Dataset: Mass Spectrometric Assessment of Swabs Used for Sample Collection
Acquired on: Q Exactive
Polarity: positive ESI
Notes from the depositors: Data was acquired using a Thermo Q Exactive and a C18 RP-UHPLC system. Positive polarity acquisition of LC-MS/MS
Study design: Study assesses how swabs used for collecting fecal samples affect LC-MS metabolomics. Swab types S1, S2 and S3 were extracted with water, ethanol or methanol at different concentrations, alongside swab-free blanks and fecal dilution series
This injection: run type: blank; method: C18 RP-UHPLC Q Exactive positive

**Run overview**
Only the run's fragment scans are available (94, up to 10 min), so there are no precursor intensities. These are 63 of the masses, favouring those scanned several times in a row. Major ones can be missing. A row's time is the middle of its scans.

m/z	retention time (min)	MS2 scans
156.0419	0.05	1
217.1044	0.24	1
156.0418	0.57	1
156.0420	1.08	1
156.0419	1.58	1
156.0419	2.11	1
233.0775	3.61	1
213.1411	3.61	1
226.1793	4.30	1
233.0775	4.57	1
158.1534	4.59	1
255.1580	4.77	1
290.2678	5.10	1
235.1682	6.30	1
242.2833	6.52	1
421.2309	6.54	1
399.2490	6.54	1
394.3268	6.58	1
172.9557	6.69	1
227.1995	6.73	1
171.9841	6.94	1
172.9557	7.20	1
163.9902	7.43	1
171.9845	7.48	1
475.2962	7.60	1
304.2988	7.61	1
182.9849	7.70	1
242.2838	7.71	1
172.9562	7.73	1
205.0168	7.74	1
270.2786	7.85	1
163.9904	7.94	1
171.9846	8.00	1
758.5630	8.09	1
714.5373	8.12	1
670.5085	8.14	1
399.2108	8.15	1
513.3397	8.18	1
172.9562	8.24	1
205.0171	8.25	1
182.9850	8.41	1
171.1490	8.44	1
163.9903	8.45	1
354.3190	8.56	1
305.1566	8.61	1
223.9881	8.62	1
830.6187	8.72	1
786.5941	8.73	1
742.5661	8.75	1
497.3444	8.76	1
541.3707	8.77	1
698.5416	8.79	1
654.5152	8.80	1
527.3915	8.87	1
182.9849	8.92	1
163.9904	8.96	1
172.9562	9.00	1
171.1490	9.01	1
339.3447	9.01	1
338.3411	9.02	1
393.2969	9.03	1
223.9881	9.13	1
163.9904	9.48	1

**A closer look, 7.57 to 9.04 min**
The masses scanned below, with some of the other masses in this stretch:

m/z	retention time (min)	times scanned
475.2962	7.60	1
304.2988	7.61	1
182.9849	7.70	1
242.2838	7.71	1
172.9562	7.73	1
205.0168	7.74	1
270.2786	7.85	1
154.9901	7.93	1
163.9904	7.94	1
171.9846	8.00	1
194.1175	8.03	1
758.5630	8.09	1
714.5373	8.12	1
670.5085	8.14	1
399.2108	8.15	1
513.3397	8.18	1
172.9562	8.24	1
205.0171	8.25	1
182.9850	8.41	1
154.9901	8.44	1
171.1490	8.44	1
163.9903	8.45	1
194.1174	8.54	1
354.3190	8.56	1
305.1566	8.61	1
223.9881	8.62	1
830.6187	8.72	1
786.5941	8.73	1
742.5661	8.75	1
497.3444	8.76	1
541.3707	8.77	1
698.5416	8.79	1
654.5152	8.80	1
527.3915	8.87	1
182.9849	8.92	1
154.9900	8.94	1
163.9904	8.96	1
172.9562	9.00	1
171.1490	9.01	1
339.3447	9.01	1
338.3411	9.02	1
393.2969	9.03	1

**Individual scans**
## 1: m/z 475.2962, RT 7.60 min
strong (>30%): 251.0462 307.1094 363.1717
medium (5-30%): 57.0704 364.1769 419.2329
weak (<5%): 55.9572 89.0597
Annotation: [M+H]+ of C28H43O4P; best candidate, uncertain: bis(2,4-ditert-butylphenyl) hydrogen phosphate, CC(C)(C)c1ccc(OP(=O)(O)Oc2ccc(C(C)(C)C)cc2C(C)(C)C)c(C(C)(C)C)c1. Confidence 0.58. Likely class: Organic phosphoric acids and derivatives.
Fragment ions:
57.0704 = C4H9+
251.0462 = C12H12O4P+
307.1094 = C16H20O4P+
363.1717 = C20H28O4P+
Possible structures for C28H43O4P [M+H]+ (probability):
58% bis(2,4-ditert-butylphenyl) hydrogen phosphate, CC(C)(C)c1ccc(OP(=O)(O)Oc2ccc(C(C)(C)C)cc2C(C)(C)C)c(C(C)(C)C)c1
42% other

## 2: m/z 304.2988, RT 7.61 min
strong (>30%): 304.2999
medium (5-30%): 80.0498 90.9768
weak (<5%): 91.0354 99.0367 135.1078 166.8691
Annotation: Best ion formula, uncertain: C21H38N+. Confidence 0.86. Likely class: Pyridines and derivatives.
Fragment ions:
80.0498 = C5H6N+
304.2999 = C21H38N+ (precursor)

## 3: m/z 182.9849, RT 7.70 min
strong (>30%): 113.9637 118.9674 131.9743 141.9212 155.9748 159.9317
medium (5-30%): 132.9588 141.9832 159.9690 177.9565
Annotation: Likely inorganic or metal-containing ion. Confidence 0.80.

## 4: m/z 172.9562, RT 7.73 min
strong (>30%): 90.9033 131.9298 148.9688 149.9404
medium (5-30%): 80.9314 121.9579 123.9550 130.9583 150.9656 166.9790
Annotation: Likely inorganic or metal-containing ion. Confidence 0.80.

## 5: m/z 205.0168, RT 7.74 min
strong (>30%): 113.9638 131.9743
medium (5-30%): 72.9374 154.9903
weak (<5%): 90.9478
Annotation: Likely inorganic or metal-containing ion. Confidence 0.80.

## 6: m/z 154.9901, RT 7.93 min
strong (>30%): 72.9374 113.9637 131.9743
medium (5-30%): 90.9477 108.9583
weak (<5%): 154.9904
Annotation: Likely inorganic or metal-containing ion. Confidence 0.80.

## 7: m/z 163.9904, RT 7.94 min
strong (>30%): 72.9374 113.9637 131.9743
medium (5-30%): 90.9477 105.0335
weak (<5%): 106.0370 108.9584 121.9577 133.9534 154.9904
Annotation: Likely inorganic or metal-containing ion. Confidence 0.80.

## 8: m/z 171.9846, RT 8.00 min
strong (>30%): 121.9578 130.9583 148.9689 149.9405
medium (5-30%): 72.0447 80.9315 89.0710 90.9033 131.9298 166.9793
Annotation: Likely inorganic or metal-containing ion. Confidence 0.80.

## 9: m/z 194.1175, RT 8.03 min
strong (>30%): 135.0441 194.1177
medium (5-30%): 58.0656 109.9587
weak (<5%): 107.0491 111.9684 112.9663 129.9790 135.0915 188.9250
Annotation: Tentatively (4-carboxyphenyl)methyl-trimethylazanium, C[N+](C)(C)Cc1ccc(C(=O)O)cc1 or a related isomer (C11H16NO2, [M]+). Confidence 0.52.
Fragment ions:
58.0656 = C3H8N+
135.0441 = C8H7O2+
194.1177 = C11H16NO2+ (precursor)
Possible structures for C11H16NO2 [M]+ (probability):
48% (4-carboxyphenyl)methyl-trimethylazanium, C[N+](C)(C)Cc1ccc(C(=O)O)cc1
6% (3-carboxyphenyl)methyl-trimethylazanium, C[N+](C)(C)Cc1cccc(C(=O)O)c1
46% other

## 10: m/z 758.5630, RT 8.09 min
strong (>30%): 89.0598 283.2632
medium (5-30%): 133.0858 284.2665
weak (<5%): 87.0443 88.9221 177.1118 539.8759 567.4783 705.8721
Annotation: [M+NH4]+ of C38H76O13; probably CCCCCCCCCCCCCCCC(=O)OCCOCCOCCOCCOCCOCCOCCOCCOCCOCCOCCO or a near isomer. Confidence 0.71. Likely class: Fatty Acyls.
Fragment ions:
87.0443 = C4H7O2+
89.0598 = C4H9O2+
133.0858 = C6H13O3+
177.1118 = C8H17O4+
283.2632 = C18H35O2+

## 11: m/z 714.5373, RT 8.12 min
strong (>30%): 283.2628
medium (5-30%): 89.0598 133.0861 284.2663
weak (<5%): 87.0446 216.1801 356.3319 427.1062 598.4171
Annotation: [M+NH4]+ of C36H72O12; probably CCCCCCCCCCCCCCCC(=O)OCCOCCOCCOCCOCCOCCOCCOCCOCCOCCO or a near isomer. Confidence 0.73. Likely class: Fatty Acyls.
Fragment ions:
89.0598 = C4H9O2+
133.0861 = C6H13O3+
283.2628 = C18H35O2+

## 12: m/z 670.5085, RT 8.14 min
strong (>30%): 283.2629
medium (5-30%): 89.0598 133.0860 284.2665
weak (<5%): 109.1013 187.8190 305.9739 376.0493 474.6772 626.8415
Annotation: Tentatively CCCCCCCCCCCCCCCC(=O)OCCOCCOCCOCCOCCOCCOCCOCCOCCO or a related isomer (C34H68O11, [M+NH4]+). Confidence 0.69. Likely class: Fatty Acyls.
Fragment ions:
89.0598 = C4H9O2+
133.0860 = C6H13O3+
283.2629 = C18H35O2+

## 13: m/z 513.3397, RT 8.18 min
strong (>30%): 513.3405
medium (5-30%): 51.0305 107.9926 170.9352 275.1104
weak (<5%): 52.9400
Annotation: [M+Na]+ of C26H50O8; probably CCCCCCCCCCCCCCCC(=O)OCCOCCOCCOCCOCC(=O)O or a near isomer. This scan alone may not settle the call. Confidence 0.73.
Fragment ions:
275.1104 = C10H20NaO7+
513.3405 = C26H50NaO8+ (precursor)

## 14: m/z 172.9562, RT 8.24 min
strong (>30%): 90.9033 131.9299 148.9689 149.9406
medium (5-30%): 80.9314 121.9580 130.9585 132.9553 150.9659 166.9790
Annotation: Likely inorganic or metal-containing ion. Confidence 0.80.

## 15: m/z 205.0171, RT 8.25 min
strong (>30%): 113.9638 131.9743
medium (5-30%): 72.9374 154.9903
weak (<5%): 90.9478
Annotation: Likely inorganic or metal-containing ion. Confidence 0.80.

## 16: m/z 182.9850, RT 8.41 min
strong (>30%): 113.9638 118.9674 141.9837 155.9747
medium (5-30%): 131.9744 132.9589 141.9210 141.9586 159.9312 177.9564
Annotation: Likely inorganic or metal-containing ion. Confidence 0.80.

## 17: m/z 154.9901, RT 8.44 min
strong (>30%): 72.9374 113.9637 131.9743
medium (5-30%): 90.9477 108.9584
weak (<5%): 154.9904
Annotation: Likely inorganic or metal-containing ion. Confidence 0.80.

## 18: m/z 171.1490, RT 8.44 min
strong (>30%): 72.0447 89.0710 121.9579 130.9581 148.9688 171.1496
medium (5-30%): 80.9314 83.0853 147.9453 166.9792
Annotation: Ion formula C9H19N2O+; adduct and structure open. This scan alone may not settle the call. Some main peaks are unassigned, so the spectrum may be mixed.

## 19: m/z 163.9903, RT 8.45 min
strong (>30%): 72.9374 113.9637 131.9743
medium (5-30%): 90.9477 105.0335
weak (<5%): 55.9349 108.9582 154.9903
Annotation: Likely inorganic or metal-containing ion. Confidence 0.80.

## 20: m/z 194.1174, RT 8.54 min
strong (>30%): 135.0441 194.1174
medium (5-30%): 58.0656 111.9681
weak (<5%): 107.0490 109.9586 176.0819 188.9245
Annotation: Tentatively (4-carboxyphenyl)methyl-trimethylazanium, C[N+](C)(C)Cc1ccc(C(=O)O)cc1 or a related isomer (C11H16NO2, [M]+). Confidence 0.52.
Fragment ions:
58.0656 = C3H8N+
107.0490 = C7H7O+
135.0441 = C8H7O2+
194.1174 = C11H16NO2+ (precursor)
Possible structures for C11H16NO2 [M]+ (probability):
49% (4-carboxyphenyl)methyl-trimethylazanium, C[N+](C)(C)Cc1ccc(C(=O)O)cc1
6% (3-carboxyphenyl)methyl-trimethylazanium, C[N+](C)(C)Cc1cccc(C(=O)O)c1
45% other

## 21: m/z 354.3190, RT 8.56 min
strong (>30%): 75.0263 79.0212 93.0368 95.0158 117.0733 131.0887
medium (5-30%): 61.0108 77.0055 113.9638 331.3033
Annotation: Unassigned.

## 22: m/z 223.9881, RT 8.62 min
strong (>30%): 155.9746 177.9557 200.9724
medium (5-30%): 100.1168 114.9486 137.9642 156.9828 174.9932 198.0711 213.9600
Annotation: Likely inorganic or metal-containing ion. Confidence 0.80.

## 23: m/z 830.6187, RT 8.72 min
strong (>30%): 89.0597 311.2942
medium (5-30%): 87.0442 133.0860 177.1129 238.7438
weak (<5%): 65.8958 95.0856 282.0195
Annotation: [M+NH4]+ of C42H84O14; probably CCCCCCCCCCCCCCCCCC(=O)OCCOCCOCCOCCOCCOCCOCCOCCOCCOCCOCCOCCO or a near isomer. Confidence 0.72. Likely class: Fatty Acyls.
Fragment ions:
87.0442 = C4H7O2+
89.0597 = C4H9O2+
95.0856 = C7H11+
133.0860 = C6H13O3+
177.1129 = C8H17O4+
311.2942 = C20H39O2+

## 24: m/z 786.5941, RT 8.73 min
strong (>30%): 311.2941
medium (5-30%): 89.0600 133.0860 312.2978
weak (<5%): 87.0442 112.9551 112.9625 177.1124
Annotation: Tentatively CCCCCCCCCCCCCCCCCC(=O)OCCOCCOCCOCCOCCOCCOCCOCCOCCOCCOCCO or a related isomer (C40H80O13, [M+NH4]+). Confidence 0.68. Likely class: Fatty Acyls.
Fragment ions:
89.0600 = C4H9O2+
133.0860 = C6H13O3+
311.2941 = C20H39O2+

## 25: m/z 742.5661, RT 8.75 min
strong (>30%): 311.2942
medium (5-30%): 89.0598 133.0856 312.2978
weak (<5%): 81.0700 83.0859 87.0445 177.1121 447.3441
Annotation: Tentatively CCCCCCCCCCCCCCCCCC(=O)OCCOCCOCCOCCOCCOCCOCCOCCOCCOCCO or a related isomer (C38H76O12, [M+NH4]+). Confidence 0.68. Likely class: Fatty Acyls.
Fragment ions:
89.0598 = C4H9O2+
133.0856 = C6H13O3+
311.2942 = C20H39O2+

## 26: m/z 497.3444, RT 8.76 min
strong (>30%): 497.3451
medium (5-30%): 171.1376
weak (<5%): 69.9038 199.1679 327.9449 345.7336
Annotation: [M+Na]+ of C26H50O7; probably 2-[2-[2-(2-octadecanoyloxyethoxy)ethoxy]ethoxy]acetic acid, CCCCCCCCCCCCCCCCCC(=O)OCCOCCOCCOCC(=O)O or a near isomer. Confidence 0.75. Likely class: Carboxylic acids and derivatives. This ion alone may not settle the call.
Fragment ions:
171.1376 = C10H19O2+
497.3451 = C26H50NaO7+ (precursor)

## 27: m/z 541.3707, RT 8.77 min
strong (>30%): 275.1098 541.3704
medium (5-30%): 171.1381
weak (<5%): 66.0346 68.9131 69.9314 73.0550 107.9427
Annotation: Best ion formula, uncertain: C28H54NaO8+. Confidence 0.65.
Fragment ions:
171.1381 = C10H19O2+
275.1098 = C10H20NaO7+
541.3704 = C28H54NaO8+ (precursor)

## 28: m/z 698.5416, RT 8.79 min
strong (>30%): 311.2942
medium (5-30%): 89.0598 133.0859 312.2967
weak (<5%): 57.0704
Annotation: [M+NH4]+ of C36H72O11; probably CCCCCCCCCCCCCCCCCC(=O)OCCOCCOCCOCCOCCOCCOCCOCCOCCO or a near isomer. Confidence 0.74. Likely class: Fatty Acyls.
Fragment ions:
89.0598 = C4H9O2+
133.0859 = C6H13O3+
311.2942 = C20H39O2+

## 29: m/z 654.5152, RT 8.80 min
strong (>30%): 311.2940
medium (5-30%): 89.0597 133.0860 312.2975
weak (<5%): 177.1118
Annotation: [M+NH4]+ of C34H68O10; probably CCCCCCCCCCCCCCCCCC(=O)OCCOCCOCCOCCOCCOCCOCCOCCO or a near isomer. Confidence 0.74. Likely class: Fatty Acyls.
Fragment ions:
311.2940 = C20H39O2+

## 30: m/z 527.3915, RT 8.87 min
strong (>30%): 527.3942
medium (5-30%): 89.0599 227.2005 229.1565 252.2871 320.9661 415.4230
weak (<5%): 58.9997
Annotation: Best ion formula, uncertain: C28H56NaO7+. Confidence 0.50.
Fragment ions:
227.2005 = C14H27O2+
527.3942 = C28H56NaO7+ (precursor)

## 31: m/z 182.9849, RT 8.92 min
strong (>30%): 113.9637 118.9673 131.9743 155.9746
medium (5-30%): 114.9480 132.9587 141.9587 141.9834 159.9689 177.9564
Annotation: Likely inorganic or metal-containing ion. Confidence 0.80.

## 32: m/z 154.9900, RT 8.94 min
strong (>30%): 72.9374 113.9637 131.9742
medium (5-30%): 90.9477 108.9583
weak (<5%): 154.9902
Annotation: Likely inorganic or metal-containing ion. Confidence 0.80.

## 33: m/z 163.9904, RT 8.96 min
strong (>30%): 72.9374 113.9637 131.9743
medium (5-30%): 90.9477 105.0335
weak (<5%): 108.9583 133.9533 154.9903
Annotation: Likely inorganic or metal-containing ion. Confidence 0.80.

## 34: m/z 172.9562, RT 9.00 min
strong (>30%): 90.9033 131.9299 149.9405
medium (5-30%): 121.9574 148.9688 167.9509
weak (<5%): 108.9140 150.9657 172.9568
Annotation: Likely inorganic or metal-containing ion. Confidence 0.80.

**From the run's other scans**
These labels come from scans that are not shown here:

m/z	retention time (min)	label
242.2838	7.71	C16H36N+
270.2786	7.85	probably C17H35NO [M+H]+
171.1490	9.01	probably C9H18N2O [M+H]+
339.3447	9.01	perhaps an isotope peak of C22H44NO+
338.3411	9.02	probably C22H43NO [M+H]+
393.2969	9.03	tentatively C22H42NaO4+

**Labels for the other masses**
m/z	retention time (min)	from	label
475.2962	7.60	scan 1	tentatively bis(2,4-ditert-butylphenyl) hydrogen phosphate, C28H43O4P [M+H]+, usually a lab contaminant
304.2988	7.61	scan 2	tentatively C21H38N+
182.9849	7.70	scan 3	probably an inorganic or metal-containing ion
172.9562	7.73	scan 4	probably an inorganic or metal-containing ion
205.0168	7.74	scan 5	probably an inorganic or metal-containing ion
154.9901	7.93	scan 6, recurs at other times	probably an inorganic or metal-containing ion (perhaps background, or a peak's tail)
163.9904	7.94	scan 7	probably an inorganic or metal-containing ion
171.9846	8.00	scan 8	probably an inorganic or metal-containing ion
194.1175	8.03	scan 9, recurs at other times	tentatively (4-carboxyphenyl)methyl-trimethylazanium or an isomer, C11H16NO2 [M]+, usually a lab contaminant (perhaps background, or a peak's tail)
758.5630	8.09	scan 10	likely CCCCCCCCCCCCCCCC(=O)OCCOCCOCCOCCOCCOCCOCCOCCOCCOCCOCCO or an isomer, C38H76O13 [M+NH4]+, usually a lab contaminant
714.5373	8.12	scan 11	likely CCCCCCCCCCCCCCCC(=O)OCCOCCOCCOCCOCCOCCOCCOCCOCCOCCO or an isomer, C36H72O12 [M+NH4]+, usually a lab contaminant
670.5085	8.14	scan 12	tentatively CCCCCCCCCCCCCCCC(=O)OCCOCCOCCOCCOCCOCCOCCOCCOCCO or an isomer, C34H68O11 [M+NH4]+, usually a lab contaminant
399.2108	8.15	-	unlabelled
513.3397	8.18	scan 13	likely CCCCCCCCCCCCCCCC(=O)OCCOCCOCCOCCOCC(=O)O or an isomer, C26H50O8 [M+Na]+, usually a lab contaminant
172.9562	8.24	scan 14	probably an inorganic or metal-containing ion
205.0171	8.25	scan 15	probably an inorganic or metal-containing ion
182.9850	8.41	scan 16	probably an inorganic or metal-containing ion
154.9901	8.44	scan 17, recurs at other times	probably an inorganic or metal-containing ion (perhaps background, or a peak's tail)
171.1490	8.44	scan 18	probably C9H19N2O+ (the spectrum may be mixed)
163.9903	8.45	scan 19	probably an inorganic or metal-containing ion
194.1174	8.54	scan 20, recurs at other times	tentatively (4-carboxyphenyl)methyl-trimethylazanium or an isomer, C11H16NO2 [M]+, usually a lab contaminant (perhaps background, or a peak's tail)
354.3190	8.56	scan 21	unlabelled
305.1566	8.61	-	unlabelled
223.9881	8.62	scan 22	probably an inorganic or metal-containing ion
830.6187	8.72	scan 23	likely CCCCCCCCCCCCCCCCCC(=O)OCCOCCOCCOCCOCCOCCOCCOCCOCCOCCOCCOCCO or an isomer, C42H84O14 [M+NH4]+, usually a lab contaminant
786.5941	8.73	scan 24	tentatively CCCCCCCCCCCCCCCCCC(=O)OCCOCCOCCOCCOCCOCCOCCOCCOCCOCCOCCO or an isomer, C40H80O13 [M+NH4]+, usually a lab contaminant
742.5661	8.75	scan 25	tentatively CCCCCCCCCCCCCCCCCC(=O)OCCOCCOCCOCCOCCOCCOCCOCCOCCOCCO or an isomer, C38H76O12 [M+NH4]+, usually a lab contaminant
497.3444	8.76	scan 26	likely 2-[2-[2-(2-octadecanoyloxyethoxy)ethoxy]ethoxy]acetic acid or an isomer, C26H50O7 [M+Na]+, usually a lab contaminant
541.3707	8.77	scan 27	tentatively C28H54NaO8+
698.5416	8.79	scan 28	likely CCCCCCCCCCCCCCCCCC(=O)OCCOCCOCCOCCOCCOCCOCCOCCOCCO or an isomer, C36H72O11 [M+NH4]+, usually a lab contaminant
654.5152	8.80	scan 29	likely CCCCCCCCCCCCCCCCCC(=O)OCCOCCOCCOCCOCCOCCOCCOCCO or an isomer, C34H68O10 [M+NH4]+, usually a lab contaminant
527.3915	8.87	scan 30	tentatively C28H56NaO7+
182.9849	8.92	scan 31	probably an inorganic or metal-containing ion
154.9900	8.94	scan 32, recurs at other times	probably an inorganic or metal-containing ion (perhaps background, or a peak's tail)
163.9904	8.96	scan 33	probably an inorganic or metal-containing ion
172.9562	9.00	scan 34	probably an inorganic or metal-containing ion